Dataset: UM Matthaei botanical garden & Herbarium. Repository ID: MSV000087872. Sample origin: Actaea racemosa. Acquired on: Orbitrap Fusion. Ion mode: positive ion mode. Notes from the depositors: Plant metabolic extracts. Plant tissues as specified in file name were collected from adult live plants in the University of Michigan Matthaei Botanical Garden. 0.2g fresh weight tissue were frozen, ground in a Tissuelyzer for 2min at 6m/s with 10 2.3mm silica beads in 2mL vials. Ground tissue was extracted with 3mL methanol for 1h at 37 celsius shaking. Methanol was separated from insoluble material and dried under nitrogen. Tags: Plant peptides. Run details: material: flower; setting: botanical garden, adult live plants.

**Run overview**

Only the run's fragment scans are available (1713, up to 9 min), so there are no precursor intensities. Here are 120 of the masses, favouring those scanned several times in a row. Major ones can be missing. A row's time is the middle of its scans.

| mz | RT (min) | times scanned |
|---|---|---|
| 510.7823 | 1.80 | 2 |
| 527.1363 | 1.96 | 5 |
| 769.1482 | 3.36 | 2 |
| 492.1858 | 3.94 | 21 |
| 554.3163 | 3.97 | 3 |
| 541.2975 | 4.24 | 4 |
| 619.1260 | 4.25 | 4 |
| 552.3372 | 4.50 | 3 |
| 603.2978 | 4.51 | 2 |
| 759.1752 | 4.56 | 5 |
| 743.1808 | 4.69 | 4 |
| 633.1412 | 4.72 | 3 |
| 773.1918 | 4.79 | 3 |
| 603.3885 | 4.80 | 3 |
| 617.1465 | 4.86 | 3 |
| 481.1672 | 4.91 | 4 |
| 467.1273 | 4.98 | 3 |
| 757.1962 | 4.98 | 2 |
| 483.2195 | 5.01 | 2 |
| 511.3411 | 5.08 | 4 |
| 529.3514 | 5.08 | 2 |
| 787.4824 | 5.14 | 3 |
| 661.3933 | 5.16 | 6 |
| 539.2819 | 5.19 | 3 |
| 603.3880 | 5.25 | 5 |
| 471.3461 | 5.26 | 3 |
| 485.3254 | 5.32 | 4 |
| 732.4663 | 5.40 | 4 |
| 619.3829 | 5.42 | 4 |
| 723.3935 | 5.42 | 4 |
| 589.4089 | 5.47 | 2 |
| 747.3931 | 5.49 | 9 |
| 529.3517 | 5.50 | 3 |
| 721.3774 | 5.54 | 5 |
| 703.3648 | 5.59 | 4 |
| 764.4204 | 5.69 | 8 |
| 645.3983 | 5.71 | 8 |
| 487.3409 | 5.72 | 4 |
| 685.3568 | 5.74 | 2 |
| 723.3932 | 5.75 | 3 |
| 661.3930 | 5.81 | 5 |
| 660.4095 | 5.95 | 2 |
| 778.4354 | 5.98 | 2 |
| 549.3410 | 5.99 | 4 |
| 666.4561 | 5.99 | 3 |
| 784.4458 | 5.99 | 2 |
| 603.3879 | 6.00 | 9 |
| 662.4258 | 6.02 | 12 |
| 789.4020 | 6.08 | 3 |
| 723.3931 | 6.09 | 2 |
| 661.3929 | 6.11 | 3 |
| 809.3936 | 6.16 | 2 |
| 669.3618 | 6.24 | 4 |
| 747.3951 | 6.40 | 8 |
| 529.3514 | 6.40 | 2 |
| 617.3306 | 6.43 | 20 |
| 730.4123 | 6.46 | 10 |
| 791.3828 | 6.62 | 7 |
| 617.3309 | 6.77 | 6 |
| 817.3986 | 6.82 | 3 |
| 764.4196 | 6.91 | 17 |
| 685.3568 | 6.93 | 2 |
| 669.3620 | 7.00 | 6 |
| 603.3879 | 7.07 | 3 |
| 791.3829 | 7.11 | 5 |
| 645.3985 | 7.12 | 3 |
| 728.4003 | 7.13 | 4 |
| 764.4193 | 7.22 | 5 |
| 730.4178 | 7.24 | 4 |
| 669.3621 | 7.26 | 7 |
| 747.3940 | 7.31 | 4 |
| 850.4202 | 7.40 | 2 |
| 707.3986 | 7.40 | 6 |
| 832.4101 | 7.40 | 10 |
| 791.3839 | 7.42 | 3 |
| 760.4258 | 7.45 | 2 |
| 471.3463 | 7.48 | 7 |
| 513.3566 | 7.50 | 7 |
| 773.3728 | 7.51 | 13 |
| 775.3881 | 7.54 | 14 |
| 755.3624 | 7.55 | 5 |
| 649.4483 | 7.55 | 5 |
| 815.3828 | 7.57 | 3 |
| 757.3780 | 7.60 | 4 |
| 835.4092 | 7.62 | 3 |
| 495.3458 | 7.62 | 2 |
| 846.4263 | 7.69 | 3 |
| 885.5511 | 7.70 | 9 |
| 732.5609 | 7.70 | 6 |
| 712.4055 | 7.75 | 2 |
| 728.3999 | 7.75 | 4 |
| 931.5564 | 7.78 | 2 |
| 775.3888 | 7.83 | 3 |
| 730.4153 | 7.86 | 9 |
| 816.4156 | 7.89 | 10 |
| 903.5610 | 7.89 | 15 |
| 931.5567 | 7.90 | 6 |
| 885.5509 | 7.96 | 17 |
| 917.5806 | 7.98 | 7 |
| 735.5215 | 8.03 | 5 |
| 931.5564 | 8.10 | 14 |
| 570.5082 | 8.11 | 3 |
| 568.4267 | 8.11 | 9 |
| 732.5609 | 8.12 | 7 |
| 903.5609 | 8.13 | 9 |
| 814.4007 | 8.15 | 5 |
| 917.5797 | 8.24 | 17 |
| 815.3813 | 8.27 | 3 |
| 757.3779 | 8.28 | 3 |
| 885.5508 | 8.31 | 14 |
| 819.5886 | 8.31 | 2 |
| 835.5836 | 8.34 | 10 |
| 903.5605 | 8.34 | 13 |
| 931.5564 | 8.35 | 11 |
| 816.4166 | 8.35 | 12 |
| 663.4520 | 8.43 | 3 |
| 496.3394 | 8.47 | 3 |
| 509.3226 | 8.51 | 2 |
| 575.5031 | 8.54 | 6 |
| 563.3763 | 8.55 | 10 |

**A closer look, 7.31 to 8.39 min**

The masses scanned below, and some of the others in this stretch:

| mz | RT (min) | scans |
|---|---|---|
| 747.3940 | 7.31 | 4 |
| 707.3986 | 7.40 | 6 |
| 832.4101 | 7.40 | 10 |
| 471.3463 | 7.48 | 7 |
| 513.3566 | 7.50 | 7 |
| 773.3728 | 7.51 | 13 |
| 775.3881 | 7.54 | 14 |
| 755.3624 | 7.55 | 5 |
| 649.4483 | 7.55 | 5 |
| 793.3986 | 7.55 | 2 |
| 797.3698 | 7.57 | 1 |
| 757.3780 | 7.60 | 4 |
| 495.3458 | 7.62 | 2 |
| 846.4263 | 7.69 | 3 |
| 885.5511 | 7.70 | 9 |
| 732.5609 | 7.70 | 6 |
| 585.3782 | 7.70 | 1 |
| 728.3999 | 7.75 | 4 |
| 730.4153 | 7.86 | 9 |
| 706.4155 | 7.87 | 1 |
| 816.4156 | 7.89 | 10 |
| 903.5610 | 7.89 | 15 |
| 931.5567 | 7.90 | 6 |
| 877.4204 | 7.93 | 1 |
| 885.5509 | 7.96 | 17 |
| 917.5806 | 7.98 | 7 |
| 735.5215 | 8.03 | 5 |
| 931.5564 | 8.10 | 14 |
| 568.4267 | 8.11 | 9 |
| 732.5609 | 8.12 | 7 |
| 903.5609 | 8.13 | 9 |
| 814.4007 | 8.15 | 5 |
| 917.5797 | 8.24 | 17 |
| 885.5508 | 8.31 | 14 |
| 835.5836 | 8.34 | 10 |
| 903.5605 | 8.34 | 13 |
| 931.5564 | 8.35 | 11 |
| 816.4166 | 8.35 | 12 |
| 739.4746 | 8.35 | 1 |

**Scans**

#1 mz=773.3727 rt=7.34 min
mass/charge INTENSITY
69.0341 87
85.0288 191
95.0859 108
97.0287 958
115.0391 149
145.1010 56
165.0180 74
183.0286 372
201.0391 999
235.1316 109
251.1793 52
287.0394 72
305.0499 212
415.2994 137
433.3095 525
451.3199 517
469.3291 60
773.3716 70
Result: Ion formula probably C39H58NaO14+. This ion alone may not settle the call.
Assigned peaks: 69.0341 = C4H5O+; 85.0288 = C4H5O2+; 95.0859 = C7H11+; 97.0287 = C5H5O2+; 115.0391 = C5H7O3+; 145.1010 = C11H13+; 165.0180 = C8H5O4+; 183.0286 = C8H7O5+; 235.1316 = C12H20NaO3+; 251.1793 = C19H23+; 287.0394 = C11H11O9+; 305.0499 = C11H13O10+; 469.3291 = C28H46NaO4+; 773.3716 = C39H58NaO14+ (precursor)

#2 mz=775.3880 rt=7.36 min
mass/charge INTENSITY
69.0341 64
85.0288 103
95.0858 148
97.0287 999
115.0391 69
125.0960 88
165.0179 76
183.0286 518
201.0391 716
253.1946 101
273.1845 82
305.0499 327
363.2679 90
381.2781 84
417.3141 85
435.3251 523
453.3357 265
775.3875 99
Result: Ion formula probably C39H60NaO14+. This ion alone may not settle the call.
Assigned peaks: 69.0341 = C4H5O+; 85.0288 = C4H5O2+; 95.0858 = C7H11+; 97.0287 = C5H5O2+; 115.0391 = C5H7O3+; 125.0960 = C8H13O+; 165.0179 = C8H5O4+; 183.0286 = C8H7O5+; 253.1946 = C19H25+; 273.1845 = C18H25O2+; 305.0499 = C11H13O10+; 775.3875 = C39H60NaO14+ (precursor)

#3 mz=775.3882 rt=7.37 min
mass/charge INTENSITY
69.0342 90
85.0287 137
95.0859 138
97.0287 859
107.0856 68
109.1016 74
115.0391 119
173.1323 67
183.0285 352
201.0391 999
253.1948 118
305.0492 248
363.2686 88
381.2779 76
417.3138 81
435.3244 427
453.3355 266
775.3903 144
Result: Ion formula probably C39H60NaO14+. This ion alone may not settle the call.
Assigned peaks: 69.0342 = C4H5O+; 85.0287 = C4H5O2+; 95.0859 = C7H11+; 97.0287 = C5H5O2+; 107.0856 = C8H11+; 109.1016 = C8H13+; 115.0391 = C5H7O3+; 173.1323 = C13H17+; 183.0285 = C8H7O5+; 253.1948 = C19H25+; 363.2686 = C26H35O+; 775.3903 = C39H60NaO14+ (precursor)

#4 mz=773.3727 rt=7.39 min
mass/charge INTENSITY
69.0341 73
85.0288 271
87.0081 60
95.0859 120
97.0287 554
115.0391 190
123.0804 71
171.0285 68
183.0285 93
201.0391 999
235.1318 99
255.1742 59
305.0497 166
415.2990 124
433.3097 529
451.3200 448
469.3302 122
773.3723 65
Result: Ion formula probably C39H58NaO14+. This ion alone may not settle the call.
Assigned peaks: 69.0341 = C4H5O+; 85.0288 = C4H5O2+; 87.0081 = C3H3O3+; 95.0859 = C7H11+; 97.0287 = C5H5O2+; 115.0391 = C5H7O3+; 123.0804 = C8H11O+; 171.0285 = C7H7O5+; 183.0285 = C8H7O5+; 235.1318 = C12H20NaO3+; 255.1742 = C18H23O+; 773.3723 = C39H58NaO14+ (precursor)

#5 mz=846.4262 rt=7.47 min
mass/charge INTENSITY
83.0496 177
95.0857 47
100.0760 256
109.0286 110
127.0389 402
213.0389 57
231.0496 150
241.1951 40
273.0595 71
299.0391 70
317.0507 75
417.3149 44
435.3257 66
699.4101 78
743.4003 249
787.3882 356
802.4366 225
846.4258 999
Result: Losses from the precursor: CO2 to 802.4366. By mass alone: 109.0286 C6H5O2+, 100.0760 C5H10NO+, 95.0857 C7H11+, 83.0496 C5H7O+.

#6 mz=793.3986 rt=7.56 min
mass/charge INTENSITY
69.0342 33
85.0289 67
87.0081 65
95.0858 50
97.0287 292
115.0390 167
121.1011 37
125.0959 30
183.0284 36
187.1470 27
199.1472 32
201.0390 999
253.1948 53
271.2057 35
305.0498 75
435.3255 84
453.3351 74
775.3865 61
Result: By mass alone: 115.0390 C5H7O3+, 97.0287 C5H5O2+, 95.0858 C7H11+, 87.0081 C3H3O3+, 85.0289 C4H5O2+.

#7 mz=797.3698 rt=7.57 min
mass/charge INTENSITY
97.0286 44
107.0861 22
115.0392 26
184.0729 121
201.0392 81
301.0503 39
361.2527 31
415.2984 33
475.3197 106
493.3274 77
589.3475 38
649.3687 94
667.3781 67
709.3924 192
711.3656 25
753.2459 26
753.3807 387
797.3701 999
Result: Losses from the precursor: CO2 to 753.3807. By mass alone: 115.0392 C5H7O3+, 107.0861 C8H11+, 97.0286 C5H5O2+.

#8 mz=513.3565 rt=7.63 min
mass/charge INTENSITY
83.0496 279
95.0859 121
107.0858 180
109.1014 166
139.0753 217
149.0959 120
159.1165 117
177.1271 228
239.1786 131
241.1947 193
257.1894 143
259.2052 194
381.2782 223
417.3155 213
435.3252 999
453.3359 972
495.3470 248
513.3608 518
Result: The ion is C32H49O5+.
Assigned peaks: 83.0496 = C5H7O+; 95.0859 = C7H11+; 107.0858 = C8H11+; 109.1014 = C8H13+; 139.0753 = C8H11O2+; 149.0959 = C10H13O+; 177.1271 = C12H17O+; 239.1786 = C18H23+; 241.1947 = C18H25+; 257.1894 = C18H25O+; 259.2052 = C18H27O+; 381.2782 = C26H37O2+; 417.3155 = C30H41O+; 435.3252 = C30H43O2+ loss of C2H6O3; 453.3359 = C30H45O3+ loss of C2H4O2; 495.3470 = C32H47O4+ loss of H2O; 513.3608 = C32H49O5+ (precursor)

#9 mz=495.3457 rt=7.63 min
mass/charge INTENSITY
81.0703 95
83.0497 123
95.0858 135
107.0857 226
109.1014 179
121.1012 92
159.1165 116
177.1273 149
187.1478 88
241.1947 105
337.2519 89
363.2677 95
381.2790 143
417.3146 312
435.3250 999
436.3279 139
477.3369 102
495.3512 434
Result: The ion is C32H47O4+.
Assigned peaks: 81.0703 = C6H9+; 83.0497 = C5H7O+; 95.0858 = C7H11+; 107.0857 = C8H11+; 109.1014 = C8H13+; 177.1273 = C12H17O+; 241.1947 = C18H25+; 337.2519 = C24H33O+; 363.2677 = C26H35O+; 381.2790 = C26H37O2+; 417.3146 = C30H41O+ loss of C2H6O3; 435.3250 = C30H43O2+ loss of C2H4O2; 477.3369 = C32H45O3+ loss of H2O; 495.3512 = C32H47O4+ (precursor)

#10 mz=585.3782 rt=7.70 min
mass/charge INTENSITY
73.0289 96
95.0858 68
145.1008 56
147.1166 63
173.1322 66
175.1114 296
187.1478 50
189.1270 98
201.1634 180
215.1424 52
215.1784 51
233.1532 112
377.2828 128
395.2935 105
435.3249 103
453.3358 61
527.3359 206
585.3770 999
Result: The ion is C35H53O7+.
Assigned peaks: 73.0289 = C3H5O2+; 95.0858 = C7H11+; 145.1008 = C11H13+; 147.1166 = C11H15+; 173.1322 = C13H17+; 175.1114 = C12H15O+; 189.1270 = C13H17O+; 201.1634 = C15H21+; 215.1424 = C15H19O+; 233.1532 = C15H21O2+; 377.2828 = C27H37O+; 395.2935 = C27H39O2+; 435.3249 = C30H43O2+; 453.3358 = C30H45O3+; 527.3359 = C32H47O6+ loss of C3H6O; 585.3770 = C35H53O7+ (precursor)

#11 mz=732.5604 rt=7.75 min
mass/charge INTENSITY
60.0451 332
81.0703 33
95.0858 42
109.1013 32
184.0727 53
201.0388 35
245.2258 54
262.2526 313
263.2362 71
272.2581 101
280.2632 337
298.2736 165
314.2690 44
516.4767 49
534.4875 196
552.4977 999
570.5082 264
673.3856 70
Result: Ion C40H78NO10+, likely [M+H]+ of C40H77NO10; structure open. Class: Sphingolipids.
Assigned peaks: 60.0451 = C2H6NO+; 95.0858 = C7H11+; 245.2258 = C18H29+; 262.2526 = C18H32N+; 263.2362 = C18H31O+; 272.2581 = C16H34NO2+; 280.2632 = C18H34NO+; 298.2736 = C18H36NO2+; 314.2690 = C18H36NO3+; 534.4875 = C34H64NO3+; 552.4977 = C34H66NO4+; 570.5082 = C34H68NO5+

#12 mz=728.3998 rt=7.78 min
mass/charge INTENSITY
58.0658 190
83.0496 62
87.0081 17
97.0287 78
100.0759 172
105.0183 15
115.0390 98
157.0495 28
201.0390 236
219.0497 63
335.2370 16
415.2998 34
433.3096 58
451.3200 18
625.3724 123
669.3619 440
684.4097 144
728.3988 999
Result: Losses from the precursor: CO2 to 684.4097. Formula candidates: C40H58NO11+, score 0.74. The first would be C40H57NO11 as [M+H]+. If C40H58NO11+: fragments: 684.4097 C39H58NO9+, 669.3619 C38H53O10+, 625.3724 C37H53O8+, 451.3200 C30H43O3+, 433.3096 C30H41O2+, 415.2998 C30H39O+, 219.0497 C8H11O7+, 157.0495 C7H9O4+, 115.0390 C5H7O3+, 100.0759 C5H10NO+, 97.0287 C5H5O2+, 83.0496 C5H7O+, 58.0658 C3H8N+.

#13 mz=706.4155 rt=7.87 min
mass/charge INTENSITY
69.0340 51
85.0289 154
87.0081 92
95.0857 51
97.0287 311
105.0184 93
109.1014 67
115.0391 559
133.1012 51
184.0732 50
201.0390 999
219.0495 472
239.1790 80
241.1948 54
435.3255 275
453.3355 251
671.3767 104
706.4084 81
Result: Ion formula probably C38H60NO11+.
Assigned peaks: 69.0340 = C4H5O+; 85.0289 = C4H5O2+; 87.0081 = C3H3O3+; 95.0857 = C7H11+; 97.0287 = C5H5O2+; 105.0184 = C3H5O4+; 109.1014 = C8H13+; 115.0391 = C5H7O3+; 133.1012 = C10H13+; 219.0495 = C8H11O7+; 239.1790 = C18H23+; 241.1948 = C18H25+; 435.3255 = C30H43O2+; 453.3355 = C30H45O3+; 671.3767 = C38H55O10+ loss of H2O + NH3; 706.4084 = C38H60NO11+ (precursor)

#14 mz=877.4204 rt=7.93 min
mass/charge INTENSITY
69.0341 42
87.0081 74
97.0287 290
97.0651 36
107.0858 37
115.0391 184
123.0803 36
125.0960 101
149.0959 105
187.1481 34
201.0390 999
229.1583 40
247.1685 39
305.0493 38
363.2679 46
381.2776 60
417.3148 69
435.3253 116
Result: By mass alone: 115.0391 C5H7O3+, 97.0287 C5H5O2+, 87.0081 C3H3O3+.

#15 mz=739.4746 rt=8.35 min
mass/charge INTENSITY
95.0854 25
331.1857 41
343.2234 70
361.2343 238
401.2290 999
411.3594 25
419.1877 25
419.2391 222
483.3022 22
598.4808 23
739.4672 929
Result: Formula candidates: C39H67N2O11+, score 0.12.

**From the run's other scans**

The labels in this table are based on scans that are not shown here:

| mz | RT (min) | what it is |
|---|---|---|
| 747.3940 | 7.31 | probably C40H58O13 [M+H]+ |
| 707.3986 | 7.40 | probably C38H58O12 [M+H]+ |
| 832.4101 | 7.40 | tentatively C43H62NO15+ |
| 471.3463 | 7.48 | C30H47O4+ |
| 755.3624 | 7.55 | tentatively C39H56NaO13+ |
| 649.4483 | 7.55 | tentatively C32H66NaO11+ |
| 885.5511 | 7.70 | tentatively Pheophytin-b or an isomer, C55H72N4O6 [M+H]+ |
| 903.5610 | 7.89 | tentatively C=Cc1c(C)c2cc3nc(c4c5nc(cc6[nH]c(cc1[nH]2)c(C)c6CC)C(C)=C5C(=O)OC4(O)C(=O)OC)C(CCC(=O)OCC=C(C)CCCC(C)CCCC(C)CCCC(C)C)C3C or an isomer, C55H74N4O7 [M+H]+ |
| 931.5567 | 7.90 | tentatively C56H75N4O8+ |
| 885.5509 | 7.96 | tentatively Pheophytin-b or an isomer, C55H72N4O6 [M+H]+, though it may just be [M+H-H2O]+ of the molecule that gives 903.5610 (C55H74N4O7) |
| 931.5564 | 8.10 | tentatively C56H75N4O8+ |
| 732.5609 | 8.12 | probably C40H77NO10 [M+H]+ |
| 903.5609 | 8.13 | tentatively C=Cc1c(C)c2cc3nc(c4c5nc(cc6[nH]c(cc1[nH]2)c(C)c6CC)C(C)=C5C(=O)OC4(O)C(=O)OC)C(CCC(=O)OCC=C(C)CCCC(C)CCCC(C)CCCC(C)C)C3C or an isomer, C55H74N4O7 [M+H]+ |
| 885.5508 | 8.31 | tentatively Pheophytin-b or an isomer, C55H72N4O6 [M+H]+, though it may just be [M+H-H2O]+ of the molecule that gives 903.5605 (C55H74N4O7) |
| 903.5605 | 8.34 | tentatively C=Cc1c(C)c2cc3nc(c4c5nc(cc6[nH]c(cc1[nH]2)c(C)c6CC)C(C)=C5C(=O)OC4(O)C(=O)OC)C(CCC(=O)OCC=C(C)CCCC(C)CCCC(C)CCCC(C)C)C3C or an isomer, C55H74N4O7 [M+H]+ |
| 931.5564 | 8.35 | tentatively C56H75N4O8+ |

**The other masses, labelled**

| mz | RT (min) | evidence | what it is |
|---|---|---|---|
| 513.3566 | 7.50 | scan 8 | C32H49O5+ |
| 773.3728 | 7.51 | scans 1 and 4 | tentatively C39H58NaO14+ |
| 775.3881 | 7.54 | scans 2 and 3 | tentatively C39H60NaO14+ |
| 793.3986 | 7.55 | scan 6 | no label |
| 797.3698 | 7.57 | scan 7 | no label |
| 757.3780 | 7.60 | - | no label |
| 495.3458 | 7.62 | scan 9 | C32H47O4+ |
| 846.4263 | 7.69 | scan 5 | no label |
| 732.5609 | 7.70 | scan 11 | probably C40H77NO10 [M+H]+ |
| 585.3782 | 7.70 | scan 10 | C35H53O7+ |
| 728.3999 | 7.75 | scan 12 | no label |
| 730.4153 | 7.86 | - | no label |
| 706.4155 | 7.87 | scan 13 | tentatively C38H60NO11+ |
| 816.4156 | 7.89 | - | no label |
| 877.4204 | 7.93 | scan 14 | no label |
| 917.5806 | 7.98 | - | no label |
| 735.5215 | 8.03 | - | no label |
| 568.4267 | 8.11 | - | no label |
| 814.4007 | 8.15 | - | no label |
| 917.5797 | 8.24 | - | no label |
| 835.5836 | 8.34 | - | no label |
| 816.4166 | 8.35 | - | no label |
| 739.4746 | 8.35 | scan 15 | no label |